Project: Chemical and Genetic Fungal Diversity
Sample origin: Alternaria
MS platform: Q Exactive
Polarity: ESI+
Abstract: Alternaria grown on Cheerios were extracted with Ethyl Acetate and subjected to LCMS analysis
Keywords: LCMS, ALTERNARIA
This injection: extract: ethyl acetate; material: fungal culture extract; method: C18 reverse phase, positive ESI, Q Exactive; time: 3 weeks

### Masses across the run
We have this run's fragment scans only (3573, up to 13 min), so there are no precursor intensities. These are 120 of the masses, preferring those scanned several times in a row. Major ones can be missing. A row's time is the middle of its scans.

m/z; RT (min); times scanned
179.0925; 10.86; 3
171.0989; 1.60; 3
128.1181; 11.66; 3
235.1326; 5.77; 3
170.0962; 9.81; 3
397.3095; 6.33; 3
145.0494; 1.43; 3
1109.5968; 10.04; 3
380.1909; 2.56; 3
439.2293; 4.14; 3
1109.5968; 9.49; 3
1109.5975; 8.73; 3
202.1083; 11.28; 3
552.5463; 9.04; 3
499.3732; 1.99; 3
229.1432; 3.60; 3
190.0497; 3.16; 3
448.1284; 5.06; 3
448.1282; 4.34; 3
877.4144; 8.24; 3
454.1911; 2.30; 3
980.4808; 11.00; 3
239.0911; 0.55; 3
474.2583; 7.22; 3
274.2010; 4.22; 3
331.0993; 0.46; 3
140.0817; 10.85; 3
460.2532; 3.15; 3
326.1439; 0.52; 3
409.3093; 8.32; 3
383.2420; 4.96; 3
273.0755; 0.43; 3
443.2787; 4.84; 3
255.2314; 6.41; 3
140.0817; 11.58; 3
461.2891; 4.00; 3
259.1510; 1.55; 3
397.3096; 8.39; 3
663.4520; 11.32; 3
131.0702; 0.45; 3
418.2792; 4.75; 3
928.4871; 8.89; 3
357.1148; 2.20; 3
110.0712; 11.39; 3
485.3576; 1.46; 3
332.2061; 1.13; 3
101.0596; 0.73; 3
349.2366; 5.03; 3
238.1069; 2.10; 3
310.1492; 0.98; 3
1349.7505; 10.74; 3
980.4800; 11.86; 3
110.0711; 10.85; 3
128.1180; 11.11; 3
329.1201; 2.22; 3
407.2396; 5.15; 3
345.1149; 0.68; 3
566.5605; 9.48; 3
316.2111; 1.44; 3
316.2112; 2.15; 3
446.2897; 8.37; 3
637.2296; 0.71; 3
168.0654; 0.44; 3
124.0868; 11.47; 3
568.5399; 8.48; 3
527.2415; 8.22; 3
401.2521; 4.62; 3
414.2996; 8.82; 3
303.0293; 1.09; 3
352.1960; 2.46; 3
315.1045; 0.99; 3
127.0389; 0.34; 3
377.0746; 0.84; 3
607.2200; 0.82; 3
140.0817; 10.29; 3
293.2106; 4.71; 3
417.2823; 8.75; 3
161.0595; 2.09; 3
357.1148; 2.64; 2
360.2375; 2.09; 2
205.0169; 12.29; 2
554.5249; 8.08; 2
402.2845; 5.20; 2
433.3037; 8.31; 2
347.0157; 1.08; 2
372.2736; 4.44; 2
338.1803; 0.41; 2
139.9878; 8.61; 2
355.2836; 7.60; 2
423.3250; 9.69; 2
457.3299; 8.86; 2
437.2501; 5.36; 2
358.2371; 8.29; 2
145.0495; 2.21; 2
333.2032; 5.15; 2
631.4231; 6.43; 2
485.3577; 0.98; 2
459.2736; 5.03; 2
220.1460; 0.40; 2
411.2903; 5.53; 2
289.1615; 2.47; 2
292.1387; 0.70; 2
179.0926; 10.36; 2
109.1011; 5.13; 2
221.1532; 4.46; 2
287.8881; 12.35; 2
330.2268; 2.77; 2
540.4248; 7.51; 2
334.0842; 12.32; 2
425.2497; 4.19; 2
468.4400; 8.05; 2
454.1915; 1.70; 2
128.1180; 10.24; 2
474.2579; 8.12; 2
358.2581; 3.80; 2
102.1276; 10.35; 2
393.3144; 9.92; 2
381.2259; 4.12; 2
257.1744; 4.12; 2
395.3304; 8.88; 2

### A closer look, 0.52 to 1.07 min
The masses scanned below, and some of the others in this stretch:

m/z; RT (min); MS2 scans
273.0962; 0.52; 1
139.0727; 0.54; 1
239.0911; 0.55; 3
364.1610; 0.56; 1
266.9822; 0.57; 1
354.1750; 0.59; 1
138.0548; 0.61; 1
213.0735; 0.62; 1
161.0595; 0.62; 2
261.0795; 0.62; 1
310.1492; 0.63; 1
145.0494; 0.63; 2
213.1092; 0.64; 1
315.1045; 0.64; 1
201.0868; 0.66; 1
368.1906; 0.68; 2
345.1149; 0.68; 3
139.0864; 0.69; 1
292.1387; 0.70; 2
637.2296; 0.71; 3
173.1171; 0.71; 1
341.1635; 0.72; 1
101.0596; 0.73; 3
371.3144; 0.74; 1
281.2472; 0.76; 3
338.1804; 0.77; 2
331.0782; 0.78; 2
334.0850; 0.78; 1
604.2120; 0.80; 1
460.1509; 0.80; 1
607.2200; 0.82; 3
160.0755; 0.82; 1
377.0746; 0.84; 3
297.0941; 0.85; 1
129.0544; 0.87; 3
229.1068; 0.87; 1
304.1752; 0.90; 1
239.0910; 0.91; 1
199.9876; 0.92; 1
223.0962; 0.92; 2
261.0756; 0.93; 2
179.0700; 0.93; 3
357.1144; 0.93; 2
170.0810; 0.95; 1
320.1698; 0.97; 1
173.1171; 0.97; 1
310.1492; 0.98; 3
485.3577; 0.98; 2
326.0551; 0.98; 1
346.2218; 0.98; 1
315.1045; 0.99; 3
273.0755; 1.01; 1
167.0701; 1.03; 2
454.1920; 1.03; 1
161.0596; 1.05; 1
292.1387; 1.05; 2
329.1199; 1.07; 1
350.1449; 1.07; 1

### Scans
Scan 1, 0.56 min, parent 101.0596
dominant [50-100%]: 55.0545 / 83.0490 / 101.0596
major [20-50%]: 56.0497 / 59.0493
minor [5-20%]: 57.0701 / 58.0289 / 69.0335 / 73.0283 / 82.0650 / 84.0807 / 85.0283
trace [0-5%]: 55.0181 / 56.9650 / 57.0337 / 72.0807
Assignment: Ion C5H9O2+, likely [M+H]+ of C5H8O2; structure open.
Structure candidates for C5H8O2 [M+H]+, most likely first:
5-valerolactone, O=C1CCCCO1 0.24
4-pentenoic acid, C=CCCC(=O)O 0.05
Gamma-Valerolactone, CC1CCC(=O)O1 0.05
Glutaraldehyde, O=CCCCC=O 0.03
other 0.63
Annotated peaks:
55.0181 C3H3O+
55.0545 C4H7+
57.0337 C3H5O+
57.0701 C4H9+
59.0493 C3H7O+
69.0335 C4H5O+
73.0283 C3H5O2+
83.0490 C5H7O+
85.0283 C4H5O2+
101.0596 C5H9O2+ precursor

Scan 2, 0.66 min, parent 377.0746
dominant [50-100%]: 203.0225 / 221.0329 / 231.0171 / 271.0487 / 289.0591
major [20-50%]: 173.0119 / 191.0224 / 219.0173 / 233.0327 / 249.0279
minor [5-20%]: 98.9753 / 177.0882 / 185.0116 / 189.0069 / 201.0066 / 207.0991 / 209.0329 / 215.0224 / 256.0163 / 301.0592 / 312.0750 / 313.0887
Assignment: Reads as metal adduct ion.

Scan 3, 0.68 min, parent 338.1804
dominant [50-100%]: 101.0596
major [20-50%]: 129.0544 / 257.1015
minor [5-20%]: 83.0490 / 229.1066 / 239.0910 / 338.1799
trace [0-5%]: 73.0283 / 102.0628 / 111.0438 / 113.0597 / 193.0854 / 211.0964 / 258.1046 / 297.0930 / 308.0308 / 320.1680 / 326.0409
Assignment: Composition C14H28NO8+; not identified further.
Annotated peaks:
83.0490 C5H7O+
101.0596 C5H9O2+
129.0544 C6H9O3+
229.1066 C11H17O5+
239.0910 C12H15O5+
257.1015 C12H17O6+
338.1799 C14H28NO8+ precursor

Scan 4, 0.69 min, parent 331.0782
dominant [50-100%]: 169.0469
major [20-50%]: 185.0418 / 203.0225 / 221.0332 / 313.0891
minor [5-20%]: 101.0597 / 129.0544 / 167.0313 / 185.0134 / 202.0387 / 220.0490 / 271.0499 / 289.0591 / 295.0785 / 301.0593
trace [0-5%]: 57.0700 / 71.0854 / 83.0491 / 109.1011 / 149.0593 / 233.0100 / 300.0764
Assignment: Tentative composition C12H20KO8+. Another ion of the same compound would help confirm this.

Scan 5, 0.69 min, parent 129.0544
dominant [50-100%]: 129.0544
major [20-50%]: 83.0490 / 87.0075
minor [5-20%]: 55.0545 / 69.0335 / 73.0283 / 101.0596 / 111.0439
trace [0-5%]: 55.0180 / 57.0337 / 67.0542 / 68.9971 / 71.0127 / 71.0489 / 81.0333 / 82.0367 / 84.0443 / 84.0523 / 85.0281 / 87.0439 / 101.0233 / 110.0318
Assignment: Composition C6H9O3+; not identified further. Possibly formed in the source.
Annotated peaks:
55.0545 C4H7+
57.0337 C3H5O+
69.0335 C4H5O+
73.0283 C3H5O2+
83.0490 C5H7O+
87.0075 C3H3O3+
101.0233 C4H5O3+
101.0596 C5H9O2+
111.0439 C6H7O2+
129.0544 C6H9O3+ precursor

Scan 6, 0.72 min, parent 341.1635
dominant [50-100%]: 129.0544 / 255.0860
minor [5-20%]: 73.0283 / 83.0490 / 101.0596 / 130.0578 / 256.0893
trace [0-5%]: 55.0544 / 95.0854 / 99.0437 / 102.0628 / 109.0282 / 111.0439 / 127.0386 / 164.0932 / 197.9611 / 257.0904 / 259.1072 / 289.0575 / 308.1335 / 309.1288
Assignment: Fragments with one fitting formula: 129.0544 C6H9O3+, 101.0596 C5H9O2+, 83.0490 C5H7O+, 73.0283 C3H5O2+. No confident formula. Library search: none.

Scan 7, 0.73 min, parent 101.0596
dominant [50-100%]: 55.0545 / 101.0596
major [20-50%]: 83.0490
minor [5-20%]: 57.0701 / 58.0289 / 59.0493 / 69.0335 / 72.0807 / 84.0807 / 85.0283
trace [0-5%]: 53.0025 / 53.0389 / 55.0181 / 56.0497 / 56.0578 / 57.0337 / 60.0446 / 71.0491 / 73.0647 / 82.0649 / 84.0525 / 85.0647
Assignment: Composition C5H9O2+; not identified further. Likely class: Lactones.
Annotated peaks:
53.0025 C3HO+
55.0545 C4H7+
57.0337 C3H5O+
57.0701 C4H9+
59.0493 C3H7O+
69.0335 C4H5O+
83.0490 C5H7O+
85.0283 C4H5O2+
101.0596 C5H9O2+ precursor

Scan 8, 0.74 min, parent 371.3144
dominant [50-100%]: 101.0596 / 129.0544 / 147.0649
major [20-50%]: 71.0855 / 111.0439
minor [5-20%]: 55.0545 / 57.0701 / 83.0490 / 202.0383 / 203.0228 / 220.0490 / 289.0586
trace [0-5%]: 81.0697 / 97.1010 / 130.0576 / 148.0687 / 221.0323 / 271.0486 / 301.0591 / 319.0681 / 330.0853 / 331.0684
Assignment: [M+H]+ of C22H42O4. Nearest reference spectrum Di(2-ethylhexyl) adipate, C(C)C(CCCC)COC(=O)CCCCC(=O)OCC(CC)CCCC; the fit is partial, so an isomer is as likely. (Fatty Acyls).
Annotated peaks:
55.0545 C4H7+
57.0701 C4H9+
71.0855 C5H11+
83.0490 C5H7O+
101.0596 C5H9O2+
111.0439 C6H7O2+
129.0544 C6H9O3+
147.0649 C6H11O4+

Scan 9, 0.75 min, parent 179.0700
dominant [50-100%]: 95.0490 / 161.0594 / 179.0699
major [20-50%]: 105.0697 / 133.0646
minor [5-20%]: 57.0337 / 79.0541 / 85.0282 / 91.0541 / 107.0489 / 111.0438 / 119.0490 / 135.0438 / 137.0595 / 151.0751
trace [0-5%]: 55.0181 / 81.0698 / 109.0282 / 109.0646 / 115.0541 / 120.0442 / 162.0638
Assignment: Ion C10H11O3+, likely [M+H]+ of C10H10O3; structure open.
Annotated peaks:
55.0181 C3H3O+
57.0337 C3H5O+
79.0541 C6H7+
81.0698 C6H9+
85.0282 C4H5O2+
91.0541 C7H7+
95.0490 C6H7O+
105.0697 C8H9+
107.0489 C7H7O+
109.0282 C6H5O2+
109.0646 C7H9O+
111.0438 C6H7O2+
115.0541 C9H7+
119.0490 C8H7O+
133.0646 C9H9O+
135.0438 C8H7O2+
137.0595 C8H9O2+
151.0751 C9H11O2+
161.0594 C10H9O2+
179.0699 C10H11O3+ precursor

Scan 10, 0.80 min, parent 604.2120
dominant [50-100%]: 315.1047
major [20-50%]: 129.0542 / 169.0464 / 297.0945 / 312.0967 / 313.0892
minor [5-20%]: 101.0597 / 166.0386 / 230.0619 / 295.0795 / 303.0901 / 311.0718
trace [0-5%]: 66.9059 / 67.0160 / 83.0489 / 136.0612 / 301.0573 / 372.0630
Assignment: Fragments with one fitting formula: 129.0542 C6H9O3+, 101.0597 C5H9O2+. No confident formula. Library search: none.

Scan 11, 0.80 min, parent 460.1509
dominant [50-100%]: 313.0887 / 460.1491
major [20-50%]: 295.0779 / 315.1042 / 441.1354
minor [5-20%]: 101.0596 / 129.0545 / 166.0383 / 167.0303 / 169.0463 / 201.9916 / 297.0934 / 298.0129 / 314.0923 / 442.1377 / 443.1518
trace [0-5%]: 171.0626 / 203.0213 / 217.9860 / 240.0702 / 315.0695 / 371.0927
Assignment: Fragments with one fitting formula: 129.0545 C6H9O3+, 101.0596 C5H9O2+. No confident formula. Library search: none.

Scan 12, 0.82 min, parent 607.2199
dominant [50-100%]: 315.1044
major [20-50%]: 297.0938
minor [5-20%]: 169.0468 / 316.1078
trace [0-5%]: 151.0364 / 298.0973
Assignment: Tentative composition C24H40NaO16+.
Annotated peaks:
169.0468 C6H10NaO4+
297.0938 C12H18NaO7+
315.1044 C12H20NaO8+

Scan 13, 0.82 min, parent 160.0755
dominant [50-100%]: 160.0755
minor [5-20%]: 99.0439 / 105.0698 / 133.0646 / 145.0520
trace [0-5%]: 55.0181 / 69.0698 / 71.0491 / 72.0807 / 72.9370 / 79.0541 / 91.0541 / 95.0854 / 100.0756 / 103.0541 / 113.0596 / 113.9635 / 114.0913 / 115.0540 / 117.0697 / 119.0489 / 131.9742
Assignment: Tentative composition C10H10NO+.
Annotated peaks:
55.0181 C3H3O+
71.0491 C4H7O+
79.0541 C6H7+
91.0541 C7H7+
103.0541 C8H7+
105.0698 C8H9+
115.0540 C9H7+
117.0697 C9H9+
119.0489 C8H7O+
133.0646 C9H9O+
145.0520 C9H7NO+•
160.0755 C10H10NO+ precursor

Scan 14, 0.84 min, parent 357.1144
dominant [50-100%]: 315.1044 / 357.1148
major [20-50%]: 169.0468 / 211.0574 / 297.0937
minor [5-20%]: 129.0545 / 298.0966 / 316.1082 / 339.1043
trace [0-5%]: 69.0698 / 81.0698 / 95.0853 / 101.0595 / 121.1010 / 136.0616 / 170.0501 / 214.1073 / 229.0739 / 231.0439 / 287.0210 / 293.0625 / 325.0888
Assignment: Ion C14H22NaO9+, likely [M+Na]+ of C14H22O9; structure open.
Annotated peaks:
95.0853 C7H11+
101.0595 C5H9O2+
129.0545 C6H9O3+
169.0468 C6H10NaO4+
211.0574 C8H12NaO5+
297.0937 C12H18NaO7+
315.1044 C12H20NaO8+
339.1043 C14H20NaO8+
357.1148 C14H22NaO9+ precursor

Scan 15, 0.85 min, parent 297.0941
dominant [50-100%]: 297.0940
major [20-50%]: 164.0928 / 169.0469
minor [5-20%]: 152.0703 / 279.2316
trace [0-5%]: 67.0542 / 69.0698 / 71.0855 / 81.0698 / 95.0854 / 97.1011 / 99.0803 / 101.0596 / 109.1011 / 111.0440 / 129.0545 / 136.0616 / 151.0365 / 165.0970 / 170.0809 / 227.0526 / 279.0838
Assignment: Composition C12H18NaO7+; not identified further. Another ion of the same compound would help confirm this.

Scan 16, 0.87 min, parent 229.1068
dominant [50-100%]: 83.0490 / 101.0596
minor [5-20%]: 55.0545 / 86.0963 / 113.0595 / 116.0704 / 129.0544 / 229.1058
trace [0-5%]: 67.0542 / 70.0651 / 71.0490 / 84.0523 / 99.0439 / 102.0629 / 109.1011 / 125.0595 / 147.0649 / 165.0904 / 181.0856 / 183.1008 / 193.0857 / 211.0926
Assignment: Ion C11H17O5+, likely [M+H]+ of C11H16O5; structure open.
Structure candidates for C11H16O5 [M+H]+, most likely first:
CC=C(C)C(=O)OCC12COC(OC1)OC2 0.09
2-(2-hydroxyoxan-2-yl)-3-methoxy-4-methyl-2H-furan-5-one, COC1=C(C)C(=O)OC1C1(O)CCCCO1 0.05
other 0.86
Annotated peaks:
55.0545 C4H7+
83.0490 C5H7O+
101.0596 C5H9O2+
113.0595 C6H9O2+
129.0544 C6H9O3+
229.1058 C11H17O5+ precursor

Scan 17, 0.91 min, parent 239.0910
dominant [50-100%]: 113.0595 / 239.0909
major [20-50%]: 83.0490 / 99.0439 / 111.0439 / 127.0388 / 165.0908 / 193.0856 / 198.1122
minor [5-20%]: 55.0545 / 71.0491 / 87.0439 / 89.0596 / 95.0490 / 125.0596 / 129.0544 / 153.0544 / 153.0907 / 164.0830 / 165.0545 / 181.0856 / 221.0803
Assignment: Ion C12H15O5+, likely [M+H]+ of C12H14O5; structure open.
Structure candidates for C12H14O5 [M+H]+, most likely first:
4-(2,5-dimethyl-4-oxofuran-3-yl)oxy-2,5-dimethylfuran-3-one, CC1=C(OC2=C(C)OC(C)C2=O)C(=O)C(C)O1 0.13
other 0.87
Annotated peaks:
55.0545 C4H7+
71.0491 C4H7O+
83.0490 C5H7O+
87.0439 C4H7O2+
89.0596 C4H9O2+
95.0490 C6H7O+
99.0439 C5H7O2+
111.0439 C6H7O2+
113.0595 C6H9O2+
125.0596 C7H9O2+
127.0388 C6H7O3+
129.0544 C6H9O3+
153.0544 C8H9O3+
153.0907 C9H13O2+
164.0830 C10H12O2+•
165.0545 C9H9O3+
165.0908 C10H13O2+
181.0856 C10H13O3+
193.0856 C11H13O3+
221.0803 C12H13O4+
239.0909 C12H15O5+ precursor

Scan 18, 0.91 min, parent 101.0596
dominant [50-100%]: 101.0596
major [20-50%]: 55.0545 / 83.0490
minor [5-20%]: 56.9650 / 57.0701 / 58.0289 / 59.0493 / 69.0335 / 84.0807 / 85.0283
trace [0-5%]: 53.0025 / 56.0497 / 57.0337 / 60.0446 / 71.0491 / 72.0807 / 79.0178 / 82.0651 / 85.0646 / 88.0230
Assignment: Formula only (level 4): ion C5H9O2+; adduct uncertain.
Annotated peaks:
53.0025 C3HO+
55.0545 C4H7+
57.0337 C3H5O+
57.0701 C4H9+
59.0493 C3H7O+
69.0335 C4H5O+
71.0491 C4H7O+
83.0490 C5H7O+
85.0283 C4H5O2+
101.0596 C5H9O2+ precursor

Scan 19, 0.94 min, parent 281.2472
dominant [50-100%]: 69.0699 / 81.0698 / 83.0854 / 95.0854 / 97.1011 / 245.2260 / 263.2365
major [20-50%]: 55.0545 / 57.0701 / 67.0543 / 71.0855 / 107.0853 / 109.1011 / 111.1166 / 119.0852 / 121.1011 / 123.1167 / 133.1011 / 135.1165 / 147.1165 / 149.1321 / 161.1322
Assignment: Composition C18H33O2+; not identified further. Likely class: Fatty Acyls.
Annotated peaks:
55.0545 C4H7+
57.0701 C4H9+
67.0543 C5H7+
69.0699 C5H9+
71.0855 C5H11+
81.0698 C6H9+
83.0854 C6H11+
95.0854 C7H11+
97.1011 C7H13+
107.0853 C8H11+
109.1011 C8H13+
111.1166 C8H15+
119.0852 C9H11+
123.1167 C9H15+
133.1011 C10H13+
135.1165 C10H15+
147.1165 C11H15+
149.1321 C11H17+
245.2260 C18H29+
263.2365 C18H31O+

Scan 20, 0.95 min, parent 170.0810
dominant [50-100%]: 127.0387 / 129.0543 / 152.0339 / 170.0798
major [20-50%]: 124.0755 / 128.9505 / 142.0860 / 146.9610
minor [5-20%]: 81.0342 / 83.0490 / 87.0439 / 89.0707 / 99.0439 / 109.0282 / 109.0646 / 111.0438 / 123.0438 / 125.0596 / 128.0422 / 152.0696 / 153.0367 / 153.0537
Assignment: Composition C8H12NO3+; not identified further.
Annotated peaks:
81.0342 C5H5O+
83.0490 C5H7O+
87.0439 C4H7O2+
99.0439 C5H7O2+
109.0282 C6H5O2+
109.0646 C7H9O+
111.0438 C6H7O2+
123.0438 C7H7O2+
124.0755 C7H10NO+
125.0596 C7H9O2+
127.0387 C6H7O3+
129.0543 C6H9O3+
142.0860 C7H12NO2+
152.0696 C8H10NO2+
153.0537 C8H9O3+
170.0798 C8H12NO3+ precursor

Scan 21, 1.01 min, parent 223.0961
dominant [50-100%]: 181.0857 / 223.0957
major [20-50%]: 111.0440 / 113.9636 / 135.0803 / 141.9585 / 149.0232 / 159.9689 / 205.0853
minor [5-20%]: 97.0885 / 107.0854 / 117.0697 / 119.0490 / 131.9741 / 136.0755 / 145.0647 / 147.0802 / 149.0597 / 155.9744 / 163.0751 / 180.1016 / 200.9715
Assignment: Ion C12H15O4+, likely [M+H]+ of C12H14O4; structure open.
Annotated peaks:
107.0854 C8H11+
111.0440 C6H7O2+
117.0697 C9H9+
119.0490 C8H7O+
135.0803 C9H11O+
145.0647 C10H9O+
147.0802 C10H11O+
149.0232 C8H5O3+
149.0597 C9H9O2+
163.0751 C10H11O2+
181.0857 C10H13O3+
205.0853 C12H13O3+
223.0957 C12H15O4+ precursor

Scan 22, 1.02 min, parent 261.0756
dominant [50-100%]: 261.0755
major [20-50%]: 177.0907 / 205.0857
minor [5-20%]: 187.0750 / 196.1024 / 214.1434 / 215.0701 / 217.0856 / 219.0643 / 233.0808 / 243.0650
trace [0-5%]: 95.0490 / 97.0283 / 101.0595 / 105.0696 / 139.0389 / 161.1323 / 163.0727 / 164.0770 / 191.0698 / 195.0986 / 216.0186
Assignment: Composition C14H13O5+; not identified further.
Structure candidates for C14H12O5 [M+H]+, most likely first:
COc1cc(O)c2c(=O)oc3c(c2c1)C(=O)CC3C 0.05
1-deoxyrubralactone, COc1cc(O)c2c(=O)oc3c(c2c1)C(C)CC3=O 0.05
6-hydroxy-2,3,8-trimethyl-4-oxochromene-5,7-dicarbaldehyde, Cc1oc2c(C)c(C=O)c(O)c(C=O)c2c(=O)c1C 0.04
other 0.86
Annotated peaks:
95.0490 C6H7O+
97.0283 C5H5O2+
105.0696 C8H9+
139.0389 C7H7O3+
177.0907 C11H13O2+
187.0750 C12H11O2+
191.0698 C11H11O3+
205.0857 C12H13O3+
215.0701 C13H11O3+
217.0856 C13H13O3+
219.0643 C12H11O4+
233.0808 C13H13O4+
243.0650 C14H11O4+
261.0755 C14H13O5+ precursor

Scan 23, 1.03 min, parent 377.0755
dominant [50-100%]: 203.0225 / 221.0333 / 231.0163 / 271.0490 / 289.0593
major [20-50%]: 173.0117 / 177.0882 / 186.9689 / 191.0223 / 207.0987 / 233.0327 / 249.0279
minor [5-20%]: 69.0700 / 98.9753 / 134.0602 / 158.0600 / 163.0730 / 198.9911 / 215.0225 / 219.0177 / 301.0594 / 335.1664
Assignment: Reads as metal adduct ion.

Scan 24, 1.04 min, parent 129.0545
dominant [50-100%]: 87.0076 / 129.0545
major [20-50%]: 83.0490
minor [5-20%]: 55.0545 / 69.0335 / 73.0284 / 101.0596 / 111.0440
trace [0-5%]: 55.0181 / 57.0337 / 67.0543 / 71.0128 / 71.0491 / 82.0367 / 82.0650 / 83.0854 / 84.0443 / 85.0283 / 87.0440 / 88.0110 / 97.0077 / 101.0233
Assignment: Composition C6H9O3+; not identified further. Possibly formed in the source.
Annotated peaks:
55.0545 C4H7+
57.0337 C3H5O+
69.0335 C4H5O+
73.0284 C3H5O2+
83.0490 C5H7O+
87.0076 C3H3O3+
101.0233 C4H5O3+
101.0596 C5H9O2+
111.0440 C6H7O2+
129.0545 C6H9O3+ precursor

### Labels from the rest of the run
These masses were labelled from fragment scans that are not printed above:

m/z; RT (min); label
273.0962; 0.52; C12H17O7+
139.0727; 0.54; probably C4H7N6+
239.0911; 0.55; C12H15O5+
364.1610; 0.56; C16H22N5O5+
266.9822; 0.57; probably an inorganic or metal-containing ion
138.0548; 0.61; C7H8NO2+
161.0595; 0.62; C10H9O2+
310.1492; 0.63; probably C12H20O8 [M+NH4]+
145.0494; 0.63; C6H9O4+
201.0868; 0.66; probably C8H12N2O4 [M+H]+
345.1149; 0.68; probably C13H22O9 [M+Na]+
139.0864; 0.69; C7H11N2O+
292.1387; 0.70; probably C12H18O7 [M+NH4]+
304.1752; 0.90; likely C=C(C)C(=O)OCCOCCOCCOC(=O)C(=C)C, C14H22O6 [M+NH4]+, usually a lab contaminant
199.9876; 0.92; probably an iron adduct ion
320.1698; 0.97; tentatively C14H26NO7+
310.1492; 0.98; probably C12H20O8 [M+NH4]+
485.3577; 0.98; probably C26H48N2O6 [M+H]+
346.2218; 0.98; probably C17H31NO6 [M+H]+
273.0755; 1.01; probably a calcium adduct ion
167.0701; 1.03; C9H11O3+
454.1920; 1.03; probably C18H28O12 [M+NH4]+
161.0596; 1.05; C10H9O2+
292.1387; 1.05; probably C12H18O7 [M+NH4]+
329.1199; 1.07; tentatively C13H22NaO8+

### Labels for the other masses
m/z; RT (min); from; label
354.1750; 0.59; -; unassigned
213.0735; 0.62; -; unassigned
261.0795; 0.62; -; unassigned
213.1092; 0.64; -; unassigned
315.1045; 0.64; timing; probably [M+Na]+ of the molecule that gives 310.1492 (C12H20O8)
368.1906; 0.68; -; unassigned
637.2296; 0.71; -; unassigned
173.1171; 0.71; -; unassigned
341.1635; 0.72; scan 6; unassigned
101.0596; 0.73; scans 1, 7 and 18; probably C5H8O2 [M+H]+
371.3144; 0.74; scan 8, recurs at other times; tentatively Di(2-ethylhexyl) adipate or an isomer, C22H42O4 [M+H]+, usually a lab contaminant (perhaps background, or a peak's tail)
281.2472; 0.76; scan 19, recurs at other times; C18H33O2+ (perhaps background, or a peak's tail)
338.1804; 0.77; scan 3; C14H28NO8+
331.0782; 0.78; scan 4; tentatively C12H20KO8+
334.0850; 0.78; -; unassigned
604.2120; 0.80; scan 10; unassigned
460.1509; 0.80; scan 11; unassigned
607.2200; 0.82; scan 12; tentatively C24H40NaO16+
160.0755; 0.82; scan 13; tentatively C10H10NO+
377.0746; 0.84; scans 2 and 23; probably a metal adduct ion
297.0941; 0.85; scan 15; probably C12H18NaO7+
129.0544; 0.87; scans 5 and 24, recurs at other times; C6H9O3+ (perhaps background, or a peak's tail)
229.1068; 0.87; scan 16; probably C11H16O5 [M+H]+
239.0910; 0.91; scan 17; probably C12H14O5 [M+H]+
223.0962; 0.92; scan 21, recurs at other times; probably C12H14O4 [M+H]+ (perhaps background, or a peak's tail)
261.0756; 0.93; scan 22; C14H13O5+
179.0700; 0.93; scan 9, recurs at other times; probably C10H10O3 [M+H]+ (perhaps background, or a peak's tail)
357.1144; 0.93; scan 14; probably C14H22O9 [M+Na]+
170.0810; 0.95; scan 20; C8H12NO3+
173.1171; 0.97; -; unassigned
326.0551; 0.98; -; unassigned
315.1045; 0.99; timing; probably [M+Na]+ of the molecule that gives 310.1492 (C12H20O8)
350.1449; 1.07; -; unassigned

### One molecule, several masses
- At 0.63 min, 2 masses probably come from one molecule, C12H20O8: 310.1492 [M+NH4]+ and 315.1045 [M+Na]+.
- At 0.98 min, 2 masses probably come from one molecule, C12H20O8: 310.1492 [M+NH4]+ and 315.1045 [M+Na]+.